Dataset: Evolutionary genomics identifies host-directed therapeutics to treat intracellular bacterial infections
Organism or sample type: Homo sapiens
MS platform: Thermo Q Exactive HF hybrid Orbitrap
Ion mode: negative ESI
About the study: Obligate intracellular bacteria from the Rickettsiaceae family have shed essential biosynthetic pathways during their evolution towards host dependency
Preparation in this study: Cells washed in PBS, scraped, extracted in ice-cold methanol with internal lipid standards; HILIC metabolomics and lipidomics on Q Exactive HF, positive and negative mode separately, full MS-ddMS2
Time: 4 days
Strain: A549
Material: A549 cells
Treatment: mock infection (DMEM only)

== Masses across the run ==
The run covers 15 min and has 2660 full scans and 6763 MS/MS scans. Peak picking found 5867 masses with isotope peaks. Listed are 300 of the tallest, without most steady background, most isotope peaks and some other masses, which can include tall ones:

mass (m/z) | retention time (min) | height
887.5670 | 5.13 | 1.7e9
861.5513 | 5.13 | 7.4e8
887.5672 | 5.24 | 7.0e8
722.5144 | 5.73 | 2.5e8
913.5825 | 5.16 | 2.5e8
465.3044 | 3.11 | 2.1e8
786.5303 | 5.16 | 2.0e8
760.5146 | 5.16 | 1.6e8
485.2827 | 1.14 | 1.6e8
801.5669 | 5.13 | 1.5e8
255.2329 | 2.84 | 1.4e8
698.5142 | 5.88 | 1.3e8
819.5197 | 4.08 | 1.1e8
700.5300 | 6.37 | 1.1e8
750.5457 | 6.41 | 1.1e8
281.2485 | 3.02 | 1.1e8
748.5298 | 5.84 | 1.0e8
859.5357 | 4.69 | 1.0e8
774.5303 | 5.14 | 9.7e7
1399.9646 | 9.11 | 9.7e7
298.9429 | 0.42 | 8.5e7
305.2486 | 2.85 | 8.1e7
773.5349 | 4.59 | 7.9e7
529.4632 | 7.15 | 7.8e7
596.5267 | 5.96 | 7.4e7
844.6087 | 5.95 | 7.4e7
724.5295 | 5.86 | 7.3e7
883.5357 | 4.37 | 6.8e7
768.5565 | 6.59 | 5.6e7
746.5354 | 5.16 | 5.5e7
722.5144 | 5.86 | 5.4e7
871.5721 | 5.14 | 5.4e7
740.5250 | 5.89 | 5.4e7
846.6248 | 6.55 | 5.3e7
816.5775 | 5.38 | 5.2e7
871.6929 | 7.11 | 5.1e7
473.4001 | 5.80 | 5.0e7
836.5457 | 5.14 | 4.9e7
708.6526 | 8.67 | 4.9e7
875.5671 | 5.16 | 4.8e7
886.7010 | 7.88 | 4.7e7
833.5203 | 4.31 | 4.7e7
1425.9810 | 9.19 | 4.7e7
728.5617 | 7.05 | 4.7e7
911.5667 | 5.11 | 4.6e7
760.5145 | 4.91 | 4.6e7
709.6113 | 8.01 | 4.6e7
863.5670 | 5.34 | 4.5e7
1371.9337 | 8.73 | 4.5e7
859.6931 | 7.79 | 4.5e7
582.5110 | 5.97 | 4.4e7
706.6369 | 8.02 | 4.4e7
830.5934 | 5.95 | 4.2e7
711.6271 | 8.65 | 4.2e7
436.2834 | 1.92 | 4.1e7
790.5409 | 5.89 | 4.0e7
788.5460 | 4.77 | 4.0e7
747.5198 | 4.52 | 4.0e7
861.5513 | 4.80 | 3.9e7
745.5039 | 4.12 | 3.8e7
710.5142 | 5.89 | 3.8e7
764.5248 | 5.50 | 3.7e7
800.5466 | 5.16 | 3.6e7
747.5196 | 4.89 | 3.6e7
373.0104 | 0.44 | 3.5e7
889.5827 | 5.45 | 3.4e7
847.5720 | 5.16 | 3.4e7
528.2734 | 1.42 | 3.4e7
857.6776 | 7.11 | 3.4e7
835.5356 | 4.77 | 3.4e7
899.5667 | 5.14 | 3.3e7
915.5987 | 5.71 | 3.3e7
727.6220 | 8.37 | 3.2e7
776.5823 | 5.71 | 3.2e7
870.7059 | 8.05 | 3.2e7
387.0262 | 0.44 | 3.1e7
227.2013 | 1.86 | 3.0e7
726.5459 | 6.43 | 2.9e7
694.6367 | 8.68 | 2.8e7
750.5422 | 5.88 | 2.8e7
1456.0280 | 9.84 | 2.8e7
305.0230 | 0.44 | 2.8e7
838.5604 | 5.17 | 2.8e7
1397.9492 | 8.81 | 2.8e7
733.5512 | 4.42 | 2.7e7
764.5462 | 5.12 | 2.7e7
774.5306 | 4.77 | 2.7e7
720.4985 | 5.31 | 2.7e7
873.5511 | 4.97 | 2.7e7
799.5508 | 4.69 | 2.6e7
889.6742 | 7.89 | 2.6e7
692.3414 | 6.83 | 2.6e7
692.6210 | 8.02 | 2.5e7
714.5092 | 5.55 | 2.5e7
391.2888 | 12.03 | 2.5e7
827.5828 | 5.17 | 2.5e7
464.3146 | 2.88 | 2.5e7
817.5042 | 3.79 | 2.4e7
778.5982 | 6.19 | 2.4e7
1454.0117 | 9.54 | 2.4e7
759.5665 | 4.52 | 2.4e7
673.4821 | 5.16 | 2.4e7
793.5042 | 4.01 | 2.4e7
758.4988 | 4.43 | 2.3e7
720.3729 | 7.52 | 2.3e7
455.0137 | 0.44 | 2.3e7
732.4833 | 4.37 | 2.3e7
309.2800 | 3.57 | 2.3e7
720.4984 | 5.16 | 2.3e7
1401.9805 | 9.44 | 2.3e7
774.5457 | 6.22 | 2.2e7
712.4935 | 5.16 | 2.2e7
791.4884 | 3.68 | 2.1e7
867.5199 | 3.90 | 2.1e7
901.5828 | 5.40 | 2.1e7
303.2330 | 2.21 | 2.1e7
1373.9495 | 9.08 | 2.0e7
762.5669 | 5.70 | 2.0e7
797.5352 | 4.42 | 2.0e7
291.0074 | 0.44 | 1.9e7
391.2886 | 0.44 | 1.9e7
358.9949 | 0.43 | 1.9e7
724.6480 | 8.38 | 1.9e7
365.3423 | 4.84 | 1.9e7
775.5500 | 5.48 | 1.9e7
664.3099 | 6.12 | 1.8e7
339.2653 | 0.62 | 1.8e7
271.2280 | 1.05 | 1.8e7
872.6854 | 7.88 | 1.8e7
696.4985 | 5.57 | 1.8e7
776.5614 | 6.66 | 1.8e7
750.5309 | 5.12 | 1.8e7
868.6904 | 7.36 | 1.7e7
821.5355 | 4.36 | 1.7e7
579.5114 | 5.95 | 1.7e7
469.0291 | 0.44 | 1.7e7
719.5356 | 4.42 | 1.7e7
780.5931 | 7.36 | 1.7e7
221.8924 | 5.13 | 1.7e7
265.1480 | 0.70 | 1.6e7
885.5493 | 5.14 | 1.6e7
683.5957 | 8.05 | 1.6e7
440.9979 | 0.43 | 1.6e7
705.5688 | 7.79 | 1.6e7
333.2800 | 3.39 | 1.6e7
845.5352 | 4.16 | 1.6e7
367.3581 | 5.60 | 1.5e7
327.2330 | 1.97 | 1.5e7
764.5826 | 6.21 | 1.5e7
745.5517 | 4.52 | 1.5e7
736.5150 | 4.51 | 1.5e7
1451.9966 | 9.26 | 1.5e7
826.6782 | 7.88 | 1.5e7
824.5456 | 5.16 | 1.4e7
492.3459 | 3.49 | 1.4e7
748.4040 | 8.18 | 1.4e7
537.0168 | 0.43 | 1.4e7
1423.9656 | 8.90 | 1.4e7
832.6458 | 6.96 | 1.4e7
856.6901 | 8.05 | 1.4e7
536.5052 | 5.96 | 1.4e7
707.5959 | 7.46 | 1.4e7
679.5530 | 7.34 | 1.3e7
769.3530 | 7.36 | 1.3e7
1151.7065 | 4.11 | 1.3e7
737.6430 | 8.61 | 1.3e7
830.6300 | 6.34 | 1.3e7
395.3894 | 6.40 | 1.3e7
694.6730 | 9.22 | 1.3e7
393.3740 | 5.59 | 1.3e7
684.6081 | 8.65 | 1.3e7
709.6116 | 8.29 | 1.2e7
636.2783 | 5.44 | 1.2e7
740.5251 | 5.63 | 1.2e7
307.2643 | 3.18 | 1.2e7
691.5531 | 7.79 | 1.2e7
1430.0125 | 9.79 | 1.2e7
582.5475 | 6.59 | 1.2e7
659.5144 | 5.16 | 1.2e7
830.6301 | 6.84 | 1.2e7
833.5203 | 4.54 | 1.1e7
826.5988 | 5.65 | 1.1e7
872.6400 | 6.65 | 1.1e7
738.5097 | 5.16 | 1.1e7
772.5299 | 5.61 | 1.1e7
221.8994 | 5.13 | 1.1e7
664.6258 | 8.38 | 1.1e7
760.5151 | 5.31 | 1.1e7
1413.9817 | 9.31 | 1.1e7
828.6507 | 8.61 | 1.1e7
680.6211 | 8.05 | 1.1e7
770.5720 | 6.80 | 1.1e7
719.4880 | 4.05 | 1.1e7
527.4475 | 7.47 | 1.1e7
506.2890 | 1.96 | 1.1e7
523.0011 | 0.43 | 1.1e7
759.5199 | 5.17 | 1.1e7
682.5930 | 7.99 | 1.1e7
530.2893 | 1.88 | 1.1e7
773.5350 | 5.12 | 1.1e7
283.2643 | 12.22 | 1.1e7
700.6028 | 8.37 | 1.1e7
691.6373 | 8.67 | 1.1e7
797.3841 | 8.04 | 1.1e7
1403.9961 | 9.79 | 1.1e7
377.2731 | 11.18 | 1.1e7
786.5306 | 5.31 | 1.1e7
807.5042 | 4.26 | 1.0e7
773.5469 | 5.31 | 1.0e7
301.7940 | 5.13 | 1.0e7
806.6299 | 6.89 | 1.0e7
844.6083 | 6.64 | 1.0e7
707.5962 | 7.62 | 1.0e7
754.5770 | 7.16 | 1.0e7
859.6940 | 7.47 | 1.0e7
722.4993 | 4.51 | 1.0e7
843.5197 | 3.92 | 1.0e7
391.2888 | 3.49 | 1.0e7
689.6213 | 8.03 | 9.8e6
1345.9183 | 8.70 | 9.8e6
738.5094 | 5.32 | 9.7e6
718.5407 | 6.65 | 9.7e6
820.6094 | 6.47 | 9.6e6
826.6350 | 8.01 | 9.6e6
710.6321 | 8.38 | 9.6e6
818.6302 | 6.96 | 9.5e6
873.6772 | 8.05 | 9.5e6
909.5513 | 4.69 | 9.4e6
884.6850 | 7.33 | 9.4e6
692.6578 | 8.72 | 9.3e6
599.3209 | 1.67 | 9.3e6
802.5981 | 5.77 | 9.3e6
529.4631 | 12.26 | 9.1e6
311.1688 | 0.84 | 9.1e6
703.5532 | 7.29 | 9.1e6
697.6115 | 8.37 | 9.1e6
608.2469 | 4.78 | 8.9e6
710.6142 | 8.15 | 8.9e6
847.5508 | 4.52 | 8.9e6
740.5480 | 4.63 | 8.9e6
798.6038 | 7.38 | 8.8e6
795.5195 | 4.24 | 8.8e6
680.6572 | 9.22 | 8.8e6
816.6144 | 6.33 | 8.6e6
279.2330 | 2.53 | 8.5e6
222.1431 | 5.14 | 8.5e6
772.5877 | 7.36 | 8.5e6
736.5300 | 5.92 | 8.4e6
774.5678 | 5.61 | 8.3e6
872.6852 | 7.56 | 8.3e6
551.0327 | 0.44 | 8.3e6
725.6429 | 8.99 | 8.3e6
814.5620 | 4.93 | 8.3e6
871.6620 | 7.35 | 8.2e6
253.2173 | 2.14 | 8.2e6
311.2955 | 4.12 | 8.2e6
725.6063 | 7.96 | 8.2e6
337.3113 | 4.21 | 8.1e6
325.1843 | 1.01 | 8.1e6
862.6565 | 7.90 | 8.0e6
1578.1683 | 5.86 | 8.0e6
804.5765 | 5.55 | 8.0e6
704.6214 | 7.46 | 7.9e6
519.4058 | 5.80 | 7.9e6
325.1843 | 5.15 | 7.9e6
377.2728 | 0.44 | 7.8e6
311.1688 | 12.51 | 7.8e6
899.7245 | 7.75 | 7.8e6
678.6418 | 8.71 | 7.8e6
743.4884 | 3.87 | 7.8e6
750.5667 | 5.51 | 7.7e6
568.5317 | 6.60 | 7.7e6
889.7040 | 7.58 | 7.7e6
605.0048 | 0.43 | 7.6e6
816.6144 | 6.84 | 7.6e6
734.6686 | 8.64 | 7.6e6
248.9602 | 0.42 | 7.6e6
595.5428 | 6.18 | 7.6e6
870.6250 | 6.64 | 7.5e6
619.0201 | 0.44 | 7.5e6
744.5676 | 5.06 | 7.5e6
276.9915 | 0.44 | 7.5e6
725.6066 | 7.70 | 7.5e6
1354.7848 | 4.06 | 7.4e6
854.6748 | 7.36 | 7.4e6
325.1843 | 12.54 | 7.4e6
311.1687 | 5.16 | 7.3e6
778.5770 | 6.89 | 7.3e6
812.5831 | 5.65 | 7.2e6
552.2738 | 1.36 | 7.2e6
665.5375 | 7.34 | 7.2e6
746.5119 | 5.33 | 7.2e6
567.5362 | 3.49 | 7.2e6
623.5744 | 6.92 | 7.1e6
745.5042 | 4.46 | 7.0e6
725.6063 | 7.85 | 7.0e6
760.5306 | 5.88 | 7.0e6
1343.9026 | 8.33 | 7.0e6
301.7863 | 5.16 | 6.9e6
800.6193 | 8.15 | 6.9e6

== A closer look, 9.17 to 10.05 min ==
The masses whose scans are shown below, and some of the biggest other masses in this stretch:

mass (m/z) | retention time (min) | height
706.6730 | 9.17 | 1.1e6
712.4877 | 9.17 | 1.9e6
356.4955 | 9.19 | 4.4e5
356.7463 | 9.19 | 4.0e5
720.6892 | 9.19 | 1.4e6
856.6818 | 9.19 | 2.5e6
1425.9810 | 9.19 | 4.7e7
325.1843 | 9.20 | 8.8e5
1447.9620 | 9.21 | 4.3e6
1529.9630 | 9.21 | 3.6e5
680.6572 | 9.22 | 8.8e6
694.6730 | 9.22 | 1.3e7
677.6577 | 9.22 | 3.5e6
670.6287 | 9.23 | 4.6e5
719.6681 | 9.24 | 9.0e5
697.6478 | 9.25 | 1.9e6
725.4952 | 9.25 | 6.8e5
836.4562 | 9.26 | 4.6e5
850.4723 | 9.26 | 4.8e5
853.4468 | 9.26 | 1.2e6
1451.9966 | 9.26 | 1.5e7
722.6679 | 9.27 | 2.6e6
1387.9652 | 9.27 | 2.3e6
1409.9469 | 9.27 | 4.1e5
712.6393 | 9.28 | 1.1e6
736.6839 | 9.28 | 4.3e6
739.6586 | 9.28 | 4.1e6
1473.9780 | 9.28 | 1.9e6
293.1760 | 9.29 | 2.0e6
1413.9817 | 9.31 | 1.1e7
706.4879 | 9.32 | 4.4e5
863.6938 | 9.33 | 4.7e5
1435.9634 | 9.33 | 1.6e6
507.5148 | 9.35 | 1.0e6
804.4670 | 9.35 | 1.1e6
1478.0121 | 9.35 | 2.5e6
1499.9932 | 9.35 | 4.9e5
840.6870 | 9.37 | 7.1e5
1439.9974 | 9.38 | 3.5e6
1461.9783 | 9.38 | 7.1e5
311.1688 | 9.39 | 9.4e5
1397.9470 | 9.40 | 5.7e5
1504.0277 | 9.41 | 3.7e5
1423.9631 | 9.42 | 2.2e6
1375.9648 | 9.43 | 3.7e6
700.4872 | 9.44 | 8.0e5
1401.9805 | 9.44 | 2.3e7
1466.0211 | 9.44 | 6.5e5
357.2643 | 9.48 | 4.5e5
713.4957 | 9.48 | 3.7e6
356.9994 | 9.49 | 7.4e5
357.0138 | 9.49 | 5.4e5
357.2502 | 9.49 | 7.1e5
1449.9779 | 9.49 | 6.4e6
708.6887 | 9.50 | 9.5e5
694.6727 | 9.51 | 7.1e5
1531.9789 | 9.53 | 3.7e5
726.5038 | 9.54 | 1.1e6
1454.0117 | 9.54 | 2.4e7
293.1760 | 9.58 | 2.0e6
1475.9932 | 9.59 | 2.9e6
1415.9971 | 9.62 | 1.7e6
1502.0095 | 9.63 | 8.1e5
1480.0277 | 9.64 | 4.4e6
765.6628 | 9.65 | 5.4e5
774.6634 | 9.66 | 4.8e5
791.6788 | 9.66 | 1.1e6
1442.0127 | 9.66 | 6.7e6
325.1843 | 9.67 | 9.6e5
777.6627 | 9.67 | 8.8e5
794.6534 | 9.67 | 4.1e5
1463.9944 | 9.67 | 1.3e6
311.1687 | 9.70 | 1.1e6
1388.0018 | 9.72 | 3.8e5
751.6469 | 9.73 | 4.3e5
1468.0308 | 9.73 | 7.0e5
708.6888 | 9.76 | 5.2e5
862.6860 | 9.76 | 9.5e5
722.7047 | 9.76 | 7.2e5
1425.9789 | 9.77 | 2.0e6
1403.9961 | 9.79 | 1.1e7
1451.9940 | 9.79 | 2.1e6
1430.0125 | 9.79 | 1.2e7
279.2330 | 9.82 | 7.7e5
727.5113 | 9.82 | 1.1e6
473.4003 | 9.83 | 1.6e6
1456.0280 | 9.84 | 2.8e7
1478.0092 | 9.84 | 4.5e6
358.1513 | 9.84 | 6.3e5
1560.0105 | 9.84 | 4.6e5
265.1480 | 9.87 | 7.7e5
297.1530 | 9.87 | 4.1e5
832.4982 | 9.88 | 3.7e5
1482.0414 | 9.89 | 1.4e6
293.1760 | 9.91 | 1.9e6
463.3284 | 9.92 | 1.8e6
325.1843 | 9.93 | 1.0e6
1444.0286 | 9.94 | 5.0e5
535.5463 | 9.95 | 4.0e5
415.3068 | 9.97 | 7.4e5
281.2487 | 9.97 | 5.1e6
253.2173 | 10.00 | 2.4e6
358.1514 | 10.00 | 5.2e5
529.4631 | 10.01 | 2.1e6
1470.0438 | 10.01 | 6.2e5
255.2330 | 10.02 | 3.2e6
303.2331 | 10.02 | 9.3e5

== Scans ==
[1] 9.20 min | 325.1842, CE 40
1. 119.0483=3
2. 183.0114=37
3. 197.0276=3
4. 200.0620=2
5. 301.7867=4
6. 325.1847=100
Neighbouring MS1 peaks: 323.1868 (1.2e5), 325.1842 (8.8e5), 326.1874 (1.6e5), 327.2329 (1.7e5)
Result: C18H29O3S-; most likely C18H30O3S as [M-H]-. No structure assigned. Class: Benzene and substituted derivatives.
Annotated peaks:
  m/z 183.0114 C8H7O3S-
  m/z 197.0276 C9H9O3S-
  m/z 325.1847 C18H29O3S- precursor
Possible structures for C18H30O3S [M-H]- (probability):
  17% 4-dodecan-3-ylbenzenesulfonic acid, CCCCCCCCCC(CC)c1ccc(S(=O)(=O)O)cc1
  12% 4-dodecan-6-ylbenzenesulfonic acid, CCCCCCC(CCCCC)c1ccc(S(=O)(=O)O)cc1
  6% 4-dodecan-2-ylbenzenesulfonic acid, CCCCCCCCCCC(C)c1ccc(S(=O)(=O)O)cc1
  5% Dodecylbenzenesulfonic acid, CCCCCCCCCCCCc1ccc(S(=O)(=O)O)cc1
  60% none of these

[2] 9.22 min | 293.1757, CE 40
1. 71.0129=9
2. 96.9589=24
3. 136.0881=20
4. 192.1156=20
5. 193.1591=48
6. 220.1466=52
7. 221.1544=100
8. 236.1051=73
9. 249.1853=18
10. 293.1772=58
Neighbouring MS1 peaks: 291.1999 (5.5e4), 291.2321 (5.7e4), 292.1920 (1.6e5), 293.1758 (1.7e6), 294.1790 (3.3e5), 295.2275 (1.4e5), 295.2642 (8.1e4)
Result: Formula only (level 4): ion C17H25O4-; adduct uncertain.
Annotated peaks:
  m/z 71.0129 C3H3O2-
  m/z 192.1156 C12H16O2-•
  m/z 193.1591 C13H21O-
  m/z 220.1466 C14H20O2-•
  m/z 221.1544 C14H21O2- (C3H4O2 lost)
  m/z 236.1051 C13H16O4-•
  m/z 249.1853 C16H25O2- (CO2 lost)
  m/z 293.1772 C17H25O4- precursor

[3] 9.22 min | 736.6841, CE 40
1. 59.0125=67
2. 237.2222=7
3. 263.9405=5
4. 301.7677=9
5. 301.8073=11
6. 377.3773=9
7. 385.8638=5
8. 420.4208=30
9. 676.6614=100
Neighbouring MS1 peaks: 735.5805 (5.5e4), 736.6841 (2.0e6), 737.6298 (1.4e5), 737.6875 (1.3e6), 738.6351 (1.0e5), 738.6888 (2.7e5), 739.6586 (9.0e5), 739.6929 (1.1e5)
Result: Ion formula C46H90NO5-; adduct and structure open. Class: Sphingolipids.
Annotated peaks:
  m/z 237.2222 C16H29O-
  m/z 420.4208 C28H54NO-
  m/z 676.6614 C44H86NO3- (C2H4O2 lost)

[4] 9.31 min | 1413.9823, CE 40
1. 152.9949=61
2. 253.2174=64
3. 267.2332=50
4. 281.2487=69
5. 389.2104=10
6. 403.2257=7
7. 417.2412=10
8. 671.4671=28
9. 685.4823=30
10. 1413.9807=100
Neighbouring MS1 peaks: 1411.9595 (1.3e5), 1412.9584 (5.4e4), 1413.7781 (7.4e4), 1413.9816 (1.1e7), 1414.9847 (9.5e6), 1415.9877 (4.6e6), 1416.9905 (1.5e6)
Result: A weak lead: CL 69:4, C78H144O17P2, [M-H]-. This scan alone may not settle the call.
Annotated peaks:
  m/z 152.9949 C3H6O5P-
  m/z 253.2174 C16H29O2-
  m/z 267.2332 C17H31O2-
  m/z 281.2487 C18H33O2-
  m/z 389.2104 C19H34O6P-
  m/z 403.2257 C20H36O6P-
  m/z 417.2412 C21H38O6P-
  m/z 1413.9807 C78H143O17P2- precursor

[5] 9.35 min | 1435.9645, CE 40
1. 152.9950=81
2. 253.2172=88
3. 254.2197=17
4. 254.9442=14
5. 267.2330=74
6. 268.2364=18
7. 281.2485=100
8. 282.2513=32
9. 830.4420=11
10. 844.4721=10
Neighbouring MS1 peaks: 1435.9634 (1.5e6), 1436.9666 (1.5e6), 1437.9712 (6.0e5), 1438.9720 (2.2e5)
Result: Elutes with scan 4, and the two masses fit one molecule, C78H144O17P2, as [M-H]- there and [M+Na-2H]- here. The ion is then C78H142NaO17P2-.
Annotated peaks:
  m/z 253.2172 C16H29O2-
  m/z 254.9442 C3H6NaO8P2-
  m/z 267.2330 C17H31O2-
  m/z 281.2485 C18H33O2-

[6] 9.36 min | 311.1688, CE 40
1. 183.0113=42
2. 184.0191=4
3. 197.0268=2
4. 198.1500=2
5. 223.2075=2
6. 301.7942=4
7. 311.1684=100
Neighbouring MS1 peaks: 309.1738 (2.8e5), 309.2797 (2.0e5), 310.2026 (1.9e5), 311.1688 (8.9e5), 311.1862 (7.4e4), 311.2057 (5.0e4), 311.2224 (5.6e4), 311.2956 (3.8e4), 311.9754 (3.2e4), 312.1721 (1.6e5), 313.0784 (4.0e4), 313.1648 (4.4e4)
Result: C17H27O3S-; most likely C17H28O3S as [M-H]-. No structure assigned. Class: Benzene and substituted derivatives.
Annotated peaks:
  m/z 183.0113 C8H7O3S-
  m/z 197.0268 C9H9O3S-
  m/z 223.2075 C15H27O- (C2O2S lost)
  m/z 311.1684 C17H27O3S- precursor
Possible structures for C17H28O3S [M-H]- (probability):
  13% 4-undecan-3-ylbenzenesulfonic acid, CCCCCCCCC(CC)c1ccc(S(=O)(=O)O)cc1
  11% 4-undecan-6-ylbenzenesulfonic acid, CCCCCC(CCCCC)c1ccc(S(=O)(=O)O)cc1
  7% C11-LAS, CCCCCCC(CCCC)c1ccc(S(=O)(=O)O)cc1
  7% 4-undecan-2-ylbenzenesulfonic acid, CCCCCCCCCC(C)c1ccc(S(=O)(=O)O)cc1
  62% none of these

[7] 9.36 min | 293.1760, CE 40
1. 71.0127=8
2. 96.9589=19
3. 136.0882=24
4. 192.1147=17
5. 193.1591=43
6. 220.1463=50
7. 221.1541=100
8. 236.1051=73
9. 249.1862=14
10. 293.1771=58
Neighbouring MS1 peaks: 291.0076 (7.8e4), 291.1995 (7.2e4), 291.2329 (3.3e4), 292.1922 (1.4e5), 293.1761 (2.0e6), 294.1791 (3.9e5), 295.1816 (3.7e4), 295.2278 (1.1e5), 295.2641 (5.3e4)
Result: Precursor ion composition C17H25O4-; no structure assigned.
Annotated peaks:
  m/z 192.1147 C12H16O2-•
  m/z 193.1591 C13H21O-
  m/z 220.1463 C14H20O2-•
  m/z 221.1541 C14H21O2- (C3H4O2 lost)
  m/z 236.1051 C13H16O4-•
  m/z 249.1862 C16H25O2- (CO2 lost)
  m/z 293.1771 C17H25O4- precursor

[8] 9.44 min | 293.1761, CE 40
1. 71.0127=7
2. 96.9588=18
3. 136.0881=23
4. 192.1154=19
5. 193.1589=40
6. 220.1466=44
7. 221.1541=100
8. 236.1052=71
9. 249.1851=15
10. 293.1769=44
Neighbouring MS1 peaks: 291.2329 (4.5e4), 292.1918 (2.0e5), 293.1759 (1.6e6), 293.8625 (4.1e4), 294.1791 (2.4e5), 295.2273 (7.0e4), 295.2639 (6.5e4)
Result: Precursor ion composition C17H25O4-; no structure assigned.
Annotated peaks:
  m/z 192.1154 C12H16O2-•
  m/z 193.1589 C13H21O-
  m/z 220.1466 C14H20O2-•
  m/z 221.1541 C14H21O2- (C3H4O2 lost)
  m/z 236.1052 C13H16O4-•
  m/z 249.1851 C16H25O2- (CO2 lost)
  m/z 293.1769 C17H25O4- precursor

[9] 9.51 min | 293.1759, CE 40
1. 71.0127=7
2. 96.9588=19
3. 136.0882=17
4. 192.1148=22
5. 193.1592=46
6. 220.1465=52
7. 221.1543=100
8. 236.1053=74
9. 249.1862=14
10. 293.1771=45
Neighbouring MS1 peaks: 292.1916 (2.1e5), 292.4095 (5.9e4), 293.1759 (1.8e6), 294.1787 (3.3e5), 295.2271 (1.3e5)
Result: Formula only (level 4): ion C17H25O4-; adduct uncertain.
Annotated peaks:
  m/z 192.1148 C12H16O2-•
  m/z 193.1592 C13H21O-
  m/z 220.1465 C14H20O2-•
  m/z 221.1543 C14H21O2- (C3H4O2 lost)
  m/z 236.1053 C13H16O4-•
  m/z 249.1862 C16H25O2- (CO2 lost)
  m/z 293.1771 C17H25O4- precursor

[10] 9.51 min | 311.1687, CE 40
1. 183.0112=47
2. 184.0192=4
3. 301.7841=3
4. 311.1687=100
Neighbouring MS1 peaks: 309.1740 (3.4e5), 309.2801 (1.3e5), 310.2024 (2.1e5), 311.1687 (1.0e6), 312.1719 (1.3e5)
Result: C17H27O3S-; most likely C17H28O3S as [M-H]-. No structure assigned. Class: Benzene and substituted derivatives.
Annotated peaks:
  m/z 183.0112 C8H7O3S-
  m/z 311.1687 C17H27O3S- precursor
Possible structures for C17H28O3S [M-H]- (probability):
  13% 4-undecan-3-ylbenzenesulfonic acid, CCCCCCCCC(CC)c1ccc(S(=O)(=O)O)cc1
  11% 4-undecan-6-ylbenzenesulfonic acid, CCCCCC(CCCCC)c1ccc(S(=O)(=O)O)cc1
  7% C11-LAS, CCCCCCC(CCCC)c1ccc(S(=O)(=O)O)cc1
  7% 4-undecan-2-ylbenzenesulfonic acid, CCCCCCCCCC(C)c1ccc(S(=O)(=O)O)cc1
  62% none of these

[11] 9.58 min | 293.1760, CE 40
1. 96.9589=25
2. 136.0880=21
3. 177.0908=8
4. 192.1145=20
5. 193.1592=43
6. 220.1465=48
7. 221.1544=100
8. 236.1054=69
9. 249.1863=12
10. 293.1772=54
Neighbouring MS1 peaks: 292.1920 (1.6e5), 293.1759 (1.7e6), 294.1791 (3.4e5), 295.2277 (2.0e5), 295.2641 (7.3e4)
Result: Formula only (level 4): ion C17H25O4-; adduct uncertain.
Annotated peaks:
  m/z 192.1145 C12H16O2-•
  m/z 193.1592 C13H21O-
  m/z 220.1465 C14H20O2-•
  m/z 221.1544 C14H21O2- (C3H4O2 lost)
  m/z 236.1054 C13H16O4-•
  m/z 249.1863 C16H25O2- (CO2 lost)
  m/z 293.1772 C17H25O4- precursor

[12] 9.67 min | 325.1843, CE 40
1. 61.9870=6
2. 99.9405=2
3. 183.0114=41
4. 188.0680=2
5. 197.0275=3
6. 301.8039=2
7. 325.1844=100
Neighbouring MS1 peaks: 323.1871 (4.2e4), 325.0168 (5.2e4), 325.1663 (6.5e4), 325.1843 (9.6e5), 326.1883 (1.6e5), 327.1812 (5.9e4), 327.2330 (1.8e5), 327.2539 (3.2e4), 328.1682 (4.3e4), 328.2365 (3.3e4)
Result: Ion formula C18H29O3S-; adduct and structure open. Class: Benzene and substituted derivatives.
Annotated peaks:
  m/z 183.0114 C8H7O3S-
  m/z 197.0275 C9H9O3S-
  m/z 325.1844 C18H29O3S- precursor

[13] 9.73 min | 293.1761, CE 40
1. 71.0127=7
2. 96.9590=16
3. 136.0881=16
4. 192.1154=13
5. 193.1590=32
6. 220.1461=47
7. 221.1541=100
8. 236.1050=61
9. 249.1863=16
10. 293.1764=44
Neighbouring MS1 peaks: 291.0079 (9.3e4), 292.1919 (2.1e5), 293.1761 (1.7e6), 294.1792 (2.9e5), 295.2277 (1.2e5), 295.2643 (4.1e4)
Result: The ion is best explained as C17H25O4-.
Annotated peaks:
  m/z 192.1154 C12H16O2-•
  m/z 193.1590 C13H21O-
  m/z 220.1461 C14H20O2-•
  m/z 221.1541 C14H21O2- (C3H4O2 lost)
  m/z 236.1050 C13H16O4-•
  m/z 249.1863 C16H25O2- (CO2 lost)
  m/z 293.1764 C17H25O4- precursor

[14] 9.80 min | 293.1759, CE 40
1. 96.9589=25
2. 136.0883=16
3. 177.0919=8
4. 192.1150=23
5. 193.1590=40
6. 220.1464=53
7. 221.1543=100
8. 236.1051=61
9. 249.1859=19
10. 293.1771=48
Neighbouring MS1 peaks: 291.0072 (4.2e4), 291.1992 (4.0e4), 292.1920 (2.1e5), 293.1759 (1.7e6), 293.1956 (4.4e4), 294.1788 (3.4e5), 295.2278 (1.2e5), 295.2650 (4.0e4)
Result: Precursor ion composition C17H25O4-; no structure assigned.
Annotated peaks:
  m/z 136.0883 C9H12O-•
  m/z 177.0919 C11H13O2-
  m/z 192.1150 C12H16O2-•
  m/z 193.1590 C13H21O-
  m/z 220.1464 C14H20O2-•
  m/z 221.1543 C14H21O2- (C3H4O2 lost)
  m/z 236.1051 C13H16O4-•
  m/z 249.1859 C16H25O2- (CO2 lost)
  m/z 293.1771 C17H25O4- precursor

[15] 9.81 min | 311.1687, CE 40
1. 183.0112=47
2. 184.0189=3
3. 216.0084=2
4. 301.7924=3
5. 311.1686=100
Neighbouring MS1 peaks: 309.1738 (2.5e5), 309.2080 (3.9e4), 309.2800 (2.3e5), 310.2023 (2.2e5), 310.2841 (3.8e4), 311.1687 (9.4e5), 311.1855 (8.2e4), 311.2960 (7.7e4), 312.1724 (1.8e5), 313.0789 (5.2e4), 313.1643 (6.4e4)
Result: C17H27O3S-; most likely C17H28O3S as [M-H]-. No structure assigned. Class: Benzene and substituted derivatives.
Annotated peaks:
  m/z 183.0112 C8H7O3S-
  m/z 311.1686 C17H27O3S- precursor
Possible structures for C17H28O3S [M-H]- (probability):
  13% 4-undecan-3-ylbenzenesulfonic acid, CCCCCCCCC(CC)c1ccc(S(=O)(=O)O)cc1
  11% 4-undecan-6-ylbenzenesulfonic acid, CCCCCC(CCCCC)c1ccc(S(=O)(=O)O)cc1
  7% C11-LAS, CCCCCCC(CCCC)c1ccc(S(=O)(=O)O)cc1
  7% 4-undecan-2-ylbenzenesulfonic acid, CCCCCCCCCC(C)c1ccc(S(=O)(=O)O)cc1
  62% none of these

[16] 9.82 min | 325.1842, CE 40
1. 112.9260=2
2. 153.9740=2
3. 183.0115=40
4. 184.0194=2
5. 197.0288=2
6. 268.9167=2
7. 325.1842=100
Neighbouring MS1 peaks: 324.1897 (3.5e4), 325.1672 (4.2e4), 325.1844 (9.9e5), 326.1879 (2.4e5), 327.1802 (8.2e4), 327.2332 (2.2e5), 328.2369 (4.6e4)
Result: C18H29O3S-; most likely C18H30O3S as [M-H]-. No structure assigned. Class: Benzene and substituted derivatives.
Annotated peaks:
  m/z 183.0115 C8H7O3S-
  m/z 325.1842 C18H29O3S- precursor
Possible structures for C18H30O3S [M-H]- (probability):
  24% 4-dodecan-2-ylbenzenesulfonic acid, CCCCCCCCCCC(C)c1ccc(S(=O)(=O)O)cc1
  23% 4-dodecan-3-ylbenzenesulfonic acid, CCCCCCCCCC(CC)c1ccc(S(=O)(=O)O)cc1
  5% Dodecylbenzenesulfonic acid, CCCCCCCCCCCCc1ccc(S(=O)(=O)O)cc1
  48% none of these

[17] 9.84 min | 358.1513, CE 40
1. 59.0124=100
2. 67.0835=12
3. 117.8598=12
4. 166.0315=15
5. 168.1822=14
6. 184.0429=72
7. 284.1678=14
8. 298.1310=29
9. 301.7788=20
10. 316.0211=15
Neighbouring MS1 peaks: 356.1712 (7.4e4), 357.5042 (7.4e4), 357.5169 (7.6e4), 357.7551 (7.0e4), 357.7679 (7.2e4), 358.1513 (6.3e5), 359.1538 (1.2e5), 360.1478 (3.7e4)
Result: Ion formula probably C16H24NO8-. Some main peaks are unassigned, so the spectrum may be mixed.

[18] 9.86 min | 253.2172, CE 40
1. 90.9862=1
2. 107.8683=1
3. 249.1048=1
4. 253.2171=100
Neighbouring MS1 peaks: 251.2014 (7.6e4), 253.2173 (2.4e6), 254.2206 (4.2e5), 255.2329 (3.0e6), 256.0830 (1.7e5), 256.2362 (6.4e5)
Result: Ion formula probably C16H29O2-. This scan alone may not settle the call.

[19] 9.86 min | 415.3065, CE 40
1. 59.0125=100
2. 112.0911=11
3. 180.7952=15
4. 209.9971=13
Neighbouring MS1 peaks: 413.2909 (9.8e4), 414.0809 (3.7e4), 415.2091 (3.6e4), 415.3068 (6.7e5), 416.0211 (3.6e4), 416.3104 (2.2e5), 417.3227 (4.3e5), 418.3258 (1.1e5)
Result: Ion formula probably C23H43O6-. This scan alone may not settle the call.

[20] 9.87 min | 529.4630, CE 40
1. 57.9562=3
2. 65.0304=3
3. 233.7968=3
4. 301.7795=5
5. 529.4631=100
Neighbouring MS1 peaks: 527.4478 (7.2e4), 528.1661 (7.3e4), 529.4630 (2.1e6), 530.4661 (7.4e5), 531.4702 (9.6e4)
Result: Ion formula probably C35H61O3-. This scan alone may not settle the call.

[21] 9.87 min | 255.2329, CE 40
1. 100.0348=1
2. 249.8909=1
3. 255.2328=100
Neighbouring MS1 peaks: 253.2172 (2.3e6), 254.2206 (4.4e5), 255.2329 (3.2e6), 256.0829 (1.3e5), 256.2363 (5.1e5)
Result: Ion formula probably C16H31O2-. This scan alone may not settle the call.

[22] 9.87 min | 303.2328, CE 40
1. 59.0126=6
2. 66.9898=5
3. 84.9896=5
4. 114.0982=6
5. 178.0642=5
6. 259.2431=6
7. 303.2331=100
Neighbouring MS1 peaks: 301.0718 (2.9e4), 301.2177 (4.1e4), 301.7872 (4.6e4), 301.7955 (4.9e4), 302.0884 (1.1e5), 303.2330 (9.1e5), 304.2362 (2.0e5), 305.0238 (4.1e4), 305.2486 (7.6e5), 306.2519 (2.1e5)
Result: Ion formula probably C20H31O2-. This scan alone may not settle the call.

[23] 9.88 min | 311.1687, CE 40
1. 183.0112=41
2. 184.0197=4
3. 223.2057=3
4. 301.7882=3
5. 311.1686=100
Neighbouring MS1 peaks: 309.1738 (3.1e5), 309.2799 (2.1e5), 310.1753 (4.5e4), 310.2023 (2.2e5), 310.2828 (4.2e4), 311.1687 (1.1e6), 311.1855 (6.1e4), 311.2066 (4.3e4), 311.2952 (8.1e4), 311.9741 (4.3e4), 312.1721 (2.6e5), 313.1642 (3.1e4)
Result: Ion formula probably C17H27O3S-.
Annotated peaks:
  m/z 183.0112 C8H7O3S-
  m/z 184.0197 C8H8O3S-•
  m/z 223.2057 C15H27O- (C2O2S lost)
  m/z 311.1686 C17H27O3S- precursor
Possible structures for C17H28O3S [M-H]- (probability):
  6% 4-undecan-3-ylbenzenesulfonic acid, CCCCCCCCC(CC)c1ccc(S(=O)(=O)O)cc1
  6% C11-LAS, CCCCCCC(CCCC)c1ccc(S(=O)(=O)O)cc1
  6% 4-undecan-2-ylbenzenesulfonic acid, CCCCCCCCCC(C)c1ccc(S(=O)(=O)O)cc1
  3% 4-undecan-4-ylbenzenesulfonic acid, CCCCCCCC(CCC)c1ccc(S(=O)(=O)O)cc1 (in silico)
  3% 4-undecan-6-ylbenzenesulfonic acid, CCCCCC(CCCCC)c1ccc(S(=O)(=O)O)cc1
  76% none of these

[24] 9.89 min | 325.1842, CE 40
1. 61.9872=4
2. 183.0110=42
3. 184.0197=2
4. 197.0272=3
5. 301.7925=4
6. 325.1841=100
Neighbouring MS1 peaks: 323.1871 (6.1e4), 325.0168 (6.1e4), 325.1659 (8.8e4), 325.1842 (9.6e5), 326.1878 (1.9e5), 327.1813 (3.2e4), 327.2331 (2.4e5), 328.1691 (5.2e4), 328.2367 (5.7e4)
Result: Tentatively Dodecylbenzenesulfonic acid, CCCCCCCCCCCCc1ccc(S(=O)(=O)O)cc1 or a related isomer (C18H30O3S, [M-H]-). Class: Benzene and substituted derivatives. This scan alone may not settle the call.
Annotated peaks:
  m/z 183.0110 C8H7O3S-
  m/z 197.0272 C9H9O3S-
  m/z 325.1841 C18H29O3S- precursor
Possible structures for C18H30O3S [M-H]- (probability):
  29% Dodecylbenzenesulfonic acid, CCCCCCCCCCCCc1ccc(S(=O)(=O)O)cc1
  5% 4-dodecan-3-ylbenzenesulfonic acid, CCCCCCCCCC(CC)c1ccc(S(=O)(=O)O)cc1
  66% none of these

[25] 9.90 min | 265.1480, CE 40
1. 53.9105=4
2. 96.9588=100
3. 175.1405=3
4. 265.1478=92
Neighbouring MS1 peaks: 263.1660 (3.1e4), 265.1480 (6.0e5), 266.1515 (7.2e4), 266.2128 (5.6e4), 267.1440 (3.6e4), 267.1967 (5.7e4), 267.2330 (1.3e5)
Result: Ion formula probably C12H25O4S-.

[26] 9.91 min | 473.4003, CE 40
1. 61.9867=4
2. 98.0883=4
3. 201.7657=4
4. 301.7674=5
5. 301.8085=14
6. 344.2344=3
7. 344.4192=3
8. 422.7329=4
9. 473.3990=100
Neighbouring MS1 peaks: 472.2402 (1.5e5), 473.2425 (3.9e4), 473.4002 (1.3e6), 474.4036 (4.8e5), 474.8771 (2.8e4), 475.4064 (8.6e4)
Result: Ion formula probably C31H53O3-. This scan alone may not settle the call.

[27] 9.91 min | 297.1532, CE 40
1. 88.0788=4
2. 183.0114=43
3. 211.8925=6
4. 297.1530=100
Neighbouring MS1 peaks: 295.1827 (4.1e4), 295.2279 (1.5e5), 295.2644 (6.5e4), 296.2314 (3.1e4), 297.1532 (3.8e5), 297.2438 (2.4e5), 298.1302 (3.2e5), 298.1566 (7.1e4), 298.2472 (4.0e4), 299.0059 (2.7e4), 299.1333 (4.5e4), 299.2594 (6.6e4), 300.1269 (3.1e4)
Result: Ion formula probably C16H25O3S-.
Annotated peaks:
  m/z 183.0114 C8H7O3S-
  m/z 297.1530 C16H25O3S- precursor
Possible structures for C16H26O3S [M-H]- (probability):
  21% 4-decan-3-ylbenzenesulfonic acid, CCCCCCCC(CC)c1ccc(S(=O)(=O)O)cc1
  79% none of these

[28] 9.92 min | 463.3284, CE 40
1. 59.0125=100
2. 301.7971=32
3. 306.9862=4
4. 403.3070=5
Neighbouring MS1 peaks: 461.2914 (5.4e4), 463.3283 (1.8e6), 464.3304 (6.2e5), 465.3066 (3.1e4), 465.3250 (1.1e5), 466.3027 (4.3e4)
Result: Ion formula probably C24H47O8-. This scan alone may not settle the call.

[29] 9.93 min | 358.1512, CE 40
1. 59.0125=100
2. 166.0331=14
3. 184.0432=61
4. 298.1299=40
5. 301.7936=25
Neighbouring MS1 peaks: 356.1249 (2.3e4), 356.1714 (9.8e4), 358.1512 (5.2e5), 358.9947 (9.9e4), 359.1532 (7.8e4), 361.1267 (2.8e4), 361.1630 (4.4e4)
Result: Ion formula probably C16H24NO8-.

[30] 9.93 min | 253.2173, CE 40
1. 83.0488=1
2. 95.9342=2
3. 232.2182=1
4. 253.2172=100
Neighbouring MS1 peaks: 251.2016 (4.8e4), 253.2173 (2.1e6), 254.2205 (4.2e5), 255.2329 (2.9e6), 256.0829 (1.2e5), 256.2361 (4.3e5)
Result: Ion formula probably C16H29O2-. This scan alone may not settle the call.

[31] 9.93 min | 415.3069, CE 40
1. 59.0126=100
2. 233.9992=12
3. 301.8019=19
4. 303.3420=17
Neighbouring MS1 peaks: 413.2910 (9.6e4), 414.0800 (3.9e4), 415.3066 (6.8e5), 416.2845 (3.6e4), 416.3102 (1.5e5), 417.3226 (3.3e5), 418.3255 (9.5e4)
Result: Ion formula probably C23H43O6-.

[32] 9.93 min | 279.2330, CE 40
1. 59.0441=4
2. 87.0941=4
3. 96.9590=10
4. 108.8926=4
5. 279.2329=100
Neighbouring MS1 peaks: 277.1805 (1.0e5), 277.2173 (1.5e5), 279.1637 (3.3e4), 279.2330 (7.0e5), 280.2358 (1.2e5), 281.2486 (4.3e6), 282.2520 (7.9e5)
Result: Ion formula probably C18H31O2-. This scan alone may not settle the call.

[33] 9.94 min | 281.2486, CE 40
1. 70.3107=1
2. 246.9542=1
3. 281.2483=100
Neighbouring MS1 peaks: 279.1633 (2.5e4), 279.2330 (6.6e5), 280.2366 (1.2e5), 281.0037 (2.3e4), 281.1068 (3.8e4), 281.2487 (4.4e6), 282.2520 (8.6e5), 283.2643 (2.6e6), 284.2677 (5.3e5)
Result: Ion formula C18H33O2-; adduct and structure open. This scan alone may not settle the call.

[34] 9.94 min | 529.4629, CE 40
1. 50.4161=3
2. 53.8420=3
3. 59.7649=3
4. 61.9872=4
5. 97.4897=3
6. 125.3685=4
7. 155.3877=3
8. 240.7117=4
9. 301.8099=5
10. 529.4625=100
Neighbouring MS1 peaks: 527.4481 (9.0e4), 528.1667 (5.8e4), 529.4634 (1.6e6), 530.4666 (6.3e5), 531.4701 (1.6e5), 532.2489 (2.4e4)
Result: Ion formula probably C35H61O3-. This scan alone may not settle the call.

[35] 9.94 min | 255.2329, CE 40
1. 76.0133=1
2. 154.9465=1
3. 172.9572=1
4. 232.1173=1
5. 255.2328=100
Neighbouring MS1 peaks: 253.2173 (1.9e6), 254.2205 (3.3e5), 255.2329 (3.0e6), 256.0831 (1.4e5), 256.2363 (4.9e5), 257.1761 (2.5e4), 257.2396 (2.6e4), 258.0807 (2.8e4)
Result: Ion formula probably C16H31O2-. This scan alone may not settle the call.

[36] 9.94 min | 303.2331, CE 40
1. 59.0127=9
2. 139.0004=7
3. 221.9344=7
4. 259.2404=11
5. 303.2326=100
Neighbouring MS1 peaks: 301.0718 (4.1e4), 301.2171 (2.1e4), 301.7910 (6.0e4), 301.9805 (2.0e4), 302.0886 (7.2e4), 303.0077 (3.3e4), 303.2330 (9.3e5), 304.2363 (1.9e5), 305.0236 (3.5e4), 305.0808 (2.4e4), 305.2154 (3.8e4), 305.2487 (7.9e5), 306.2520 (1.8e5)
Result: Ion formula probably C20H31O2-. This scan alone may not settle the call.

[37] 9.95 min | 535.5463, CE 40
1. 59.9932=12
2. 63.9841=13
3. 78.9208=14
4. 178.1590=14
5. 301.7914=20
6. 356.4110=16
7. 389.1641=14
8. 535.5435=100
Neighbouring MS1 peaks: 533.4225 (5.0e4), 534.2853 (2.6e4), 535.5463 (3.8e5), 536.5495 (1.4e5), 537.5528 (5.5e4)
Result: Ion formula probably C36H71O2-. This scan alone may not settle the call. Some main peaks are unassigned, so the spectrum may be mixed.

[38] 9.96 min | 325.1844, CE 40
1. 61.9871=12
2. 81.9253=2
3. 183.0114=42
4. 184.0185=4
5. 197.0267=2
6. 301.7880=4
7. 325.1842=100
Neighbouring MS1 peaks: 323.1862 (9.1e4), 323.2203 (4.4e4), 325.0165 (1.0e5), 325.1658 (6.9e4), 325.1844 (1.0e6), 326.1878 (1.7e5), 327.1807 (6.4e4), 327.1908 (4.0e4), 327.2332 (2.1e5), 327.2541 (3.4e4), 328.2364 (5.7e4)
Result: Ion formula C18H29O3S-; adduct and structure open. This scan alone may not settle the call.
Annotated peaks:
  m/z 183.0114 C8H7O3S-
  m/z 197.0267 C9H9O3S-
  m/z 325.1842 C18H29O3S- precursor

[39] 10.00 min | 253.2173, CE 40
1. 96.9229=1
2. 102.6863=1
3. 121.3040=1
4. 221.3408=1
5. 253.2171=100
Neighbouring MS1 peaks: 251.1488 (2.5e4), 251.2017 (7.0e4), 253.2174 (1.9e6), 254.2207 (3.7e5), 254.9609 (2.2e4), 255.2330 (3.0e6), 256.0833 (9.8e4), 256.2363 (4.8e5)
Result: Ion formula probably C16H29O2-. This scan alone may not settle the call.

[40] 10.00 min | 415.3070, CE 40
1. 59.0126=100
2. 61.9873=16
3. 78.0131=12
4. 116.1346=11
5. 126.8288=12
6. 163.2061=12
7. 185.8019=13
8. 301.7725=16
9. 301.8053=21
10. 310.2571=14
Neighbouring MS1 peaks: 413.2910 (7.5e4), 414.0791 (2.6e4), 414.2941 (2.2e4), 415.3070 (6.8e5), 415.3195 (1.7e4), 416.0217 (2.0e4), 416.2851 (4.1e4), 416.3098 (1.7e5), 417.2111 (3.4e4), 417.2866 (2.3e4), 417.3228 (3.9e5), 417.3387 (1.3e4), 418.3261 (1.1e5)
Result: Ion formula probably C23H43O6-. This scan alone may not settle the call. Some main peaks are unassigned, so the spectrum may be mixed.

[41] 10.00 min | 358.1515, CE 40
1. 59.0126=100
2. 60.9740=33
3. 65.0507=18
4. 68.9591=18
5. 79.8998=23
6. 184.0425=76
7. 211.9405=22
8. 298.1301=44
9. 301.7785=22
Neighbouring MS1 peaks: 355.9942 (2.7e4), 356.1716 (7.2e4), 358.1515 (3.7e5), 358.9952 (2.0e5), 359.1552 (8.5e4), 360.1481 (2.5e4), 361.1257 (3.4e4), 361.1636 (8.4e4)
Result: Ion formula probably C16H24NO8-. Some main peaks are unassigned, so the spectrum may be mixed.

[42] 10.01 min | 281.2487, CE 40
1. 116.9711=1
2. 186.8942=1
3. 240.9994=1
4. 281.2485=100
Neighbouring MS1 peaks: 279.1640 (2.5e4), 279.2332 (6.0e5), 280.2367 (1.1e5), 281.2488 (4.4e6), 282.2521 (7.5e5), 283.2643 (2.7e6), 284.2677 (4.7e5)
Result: Ion formula probably C18H33O2-.

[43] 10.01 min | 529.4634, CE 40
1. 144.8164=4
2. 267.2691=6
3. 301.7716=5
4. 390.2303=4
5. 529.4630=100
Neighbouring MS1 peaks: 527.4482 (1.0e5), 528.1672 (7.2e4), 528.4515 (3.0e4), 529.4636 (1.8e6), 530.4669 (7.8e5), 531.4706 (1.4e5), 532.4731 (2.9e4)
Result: Ion formula probably C35H61O3-.

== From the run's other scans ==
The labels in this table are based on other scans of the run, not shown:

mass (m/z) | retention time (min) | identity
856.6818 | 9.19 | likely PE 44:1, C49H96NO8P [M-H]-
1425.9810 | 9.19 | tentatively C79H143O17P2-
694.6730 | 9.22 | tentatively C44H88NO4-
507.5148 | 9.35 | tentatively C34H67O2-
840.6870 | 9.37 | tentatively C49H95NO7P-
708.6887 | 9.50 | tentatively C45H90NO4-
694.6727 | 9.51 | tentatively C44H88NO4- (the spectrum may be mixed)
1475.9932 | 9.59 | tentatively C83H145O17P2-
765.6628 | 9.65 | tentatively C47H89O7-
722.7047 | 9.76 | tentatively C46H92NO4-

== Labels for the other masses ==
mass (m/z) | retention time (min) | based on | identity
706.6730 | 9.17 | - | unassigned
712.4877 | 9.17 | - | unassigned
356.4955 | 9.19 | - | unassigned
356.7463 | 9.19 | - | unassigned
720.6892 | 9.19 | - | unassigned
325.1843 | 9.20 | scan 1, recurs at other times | probably C18H30O3S [M-H]- (perhaps background, or a peak's tail)
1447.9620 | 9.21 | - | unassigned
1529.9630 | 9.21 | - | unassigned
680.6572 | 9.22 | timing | probably [M+HCOO]- of the molecule that gives 694.6730 (tentatively C42H85NO2)
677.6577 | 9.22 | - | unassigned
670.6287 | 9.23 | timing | probably [M+Cl]- of the molecule that gives 694.6730 (tentatively C42H85NO2)
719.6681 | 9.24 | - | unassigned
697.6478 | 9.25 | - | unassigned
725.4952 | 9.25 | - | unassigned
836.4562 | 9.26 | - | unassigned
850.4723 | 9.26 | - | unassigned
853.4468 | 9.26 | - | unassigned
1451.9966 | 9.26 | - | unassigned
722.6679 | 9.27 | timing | probably [M+HCOO]- of the molecule that gives 736.6839 (C44H87NO3)
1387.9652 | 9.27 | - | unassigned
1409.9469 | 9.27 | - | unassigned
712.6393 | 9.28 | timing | probably [M+Cl]- of the molecule that gives 736.6839 (C44H87NO3)
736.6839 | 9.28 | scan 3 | C46H90NO5-, which with 722.6679, 712.6393 and 739.6586 fits [M+CH3COO]- of C44H87NO3
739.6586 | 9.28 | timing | probably [M+NO3]- of the molecule that gives 736.6839 (C44H87NO3)
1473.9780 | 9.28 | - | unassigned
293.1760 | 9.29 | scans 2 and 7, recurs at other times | C17H25O4- (perhaps background, or a peak's tail)
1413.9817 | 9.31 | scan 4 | tentatively CL 69:4, C78H144O17P2 [M-H]-
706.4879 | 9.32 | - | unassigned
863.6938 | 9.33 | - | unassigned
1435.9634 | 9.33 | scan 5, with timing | probably [M+Na-2H]- of the molecule that gives 1413.9817 (tentatively CL 69:4)
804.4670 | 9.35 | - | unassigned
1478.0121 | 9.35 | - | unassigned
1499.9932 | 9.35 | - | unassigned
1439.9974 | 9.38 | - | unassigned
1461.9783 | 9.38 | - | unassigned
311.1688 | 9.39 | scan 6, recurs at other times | probably C17H28O3S [M-H]- (perhaps background, or a peak's tail)
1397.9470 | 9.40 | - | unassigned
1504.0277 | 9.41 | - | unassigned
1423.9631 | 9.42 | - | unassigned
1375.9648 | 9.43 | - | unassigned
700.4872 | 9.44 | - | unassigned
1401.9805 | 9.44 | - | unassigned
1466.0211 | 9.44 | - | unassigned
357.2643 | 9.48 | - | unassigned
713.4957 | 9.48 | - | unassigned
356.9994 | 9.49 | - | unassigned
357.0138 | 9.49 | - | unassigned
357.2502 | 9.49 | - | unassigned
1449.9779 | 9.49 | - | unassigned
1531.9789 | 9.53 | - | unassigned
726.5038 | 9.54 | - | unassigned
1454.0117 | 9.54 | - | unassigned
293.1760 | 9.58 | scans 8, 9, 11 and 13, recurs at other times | C17H25O4- (perhaps background, or a peak's tail)
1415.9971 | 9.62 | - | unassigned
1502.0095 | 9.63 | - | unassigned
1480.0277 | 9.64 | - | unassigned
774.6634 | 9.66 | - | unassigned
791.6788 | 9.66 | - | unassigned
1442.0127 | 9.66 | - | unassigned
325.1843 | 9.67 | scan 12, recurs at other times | C18H29O3S- (perhaps background, or a peak's tail)
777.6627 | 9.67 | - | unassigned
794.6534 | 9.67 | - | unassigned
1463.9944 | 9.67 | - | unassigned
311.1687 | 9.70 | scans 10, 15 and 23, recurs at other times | probably C17H28O3S [M-H]- (perhaps background, or a peak's tail)
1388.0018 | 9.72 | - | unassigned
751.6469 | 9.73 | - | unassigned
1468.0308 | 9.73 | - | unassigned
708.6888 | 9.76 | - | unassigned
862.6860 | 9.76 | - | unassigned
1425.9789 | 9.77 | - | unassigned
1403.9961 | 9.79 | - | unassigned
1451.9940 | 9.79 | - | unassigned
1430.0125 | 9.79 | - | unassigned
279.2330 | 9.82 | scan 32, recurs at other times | tentatively C18H31O2- (perhaps background, or a peak's tail)
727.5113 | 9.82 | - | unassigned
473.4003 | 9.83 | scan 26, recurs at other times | tentatively C31H53O3- (perhaps background, or a peak's tail)
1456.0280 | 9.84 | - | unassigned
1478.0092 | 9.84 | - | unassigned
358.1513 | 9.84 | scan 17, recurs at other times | tentatively C16H24NO8- (the spectrum may be mixed) (perhaps background, or a peak's tail)
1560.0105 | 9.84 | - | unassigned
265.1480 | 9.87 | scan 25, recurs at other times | tentatively C12H25O4S- (perhaps background, or a peak's tail)
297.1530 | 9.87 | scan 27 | tentatively C16H25O3S-
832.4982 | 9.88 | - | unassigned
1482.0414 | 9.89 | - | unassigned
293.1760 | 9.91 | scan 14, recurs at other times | C17H25O4- (perhaps background, or a peak's tail)
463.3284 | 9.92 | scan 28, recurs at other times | tentatively C24H47O8- (perhaps background, or a peak's tail)
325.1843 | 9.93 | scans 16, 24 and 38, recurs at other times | tentatively Dodecylbenzenesulfonic acid or an isomer, C18H30O3S [M-H]-, usually a lab contaminant (perhaps background, or a peak's tail)
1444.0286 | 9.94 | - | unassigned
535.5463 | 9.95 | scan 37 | tentatively C36H71O2- (the spectrum may be mixed)
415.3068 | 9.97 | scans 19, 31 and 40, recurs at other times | tentatively C23H43O6- (perhaps background, or a peak's tail)
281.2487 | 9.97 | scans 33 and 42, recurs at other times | probably C18H33O2- (perhaps background, or a peak's tail)
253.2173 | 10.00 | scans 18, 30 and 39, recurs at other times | tentatively C16H29O2- (perhaps background, or a peak's tail)
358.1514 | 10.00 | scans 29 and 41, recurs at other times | tentatively C16H24NO8- (perhaps background, or a peak's tail)
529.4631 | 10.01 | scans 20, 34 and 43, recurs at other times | tentatively C35H61O3- (perhaps background, or a peak's tail)
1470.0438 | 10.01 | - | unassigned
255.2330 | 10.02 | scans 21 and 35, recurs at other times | tentatively C16H31O2- (perhaps background, or a peak's tail)
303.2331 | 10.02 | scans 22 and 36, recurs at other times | tentatively C20H31O2- (perhaps background, or a peak's tail)

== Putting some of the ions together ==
- At 9.22 min, 3 masses probably come from one molecule, C42H85NO2: 694.6730 [M+CH3COO]-, 680.6572 [M+HCOO]- and 670.6287 [M+Cl]-.
- At 9.28 min, 4 masses probably come from one molecule, C44H87NO3: 736.6839 [M+CH3COO]-, 722.6679 [M+HCOO]-, 712.6393 [M+Cl]- and 739.6586 [M+NO3]-.
- At 9.31 min, 2 masses probably come from one molecule, tentatively CL 69:4 (C78H144O17P2): 1413.9817 [M-H]- and 1435.9634 [M+Na-2H]-.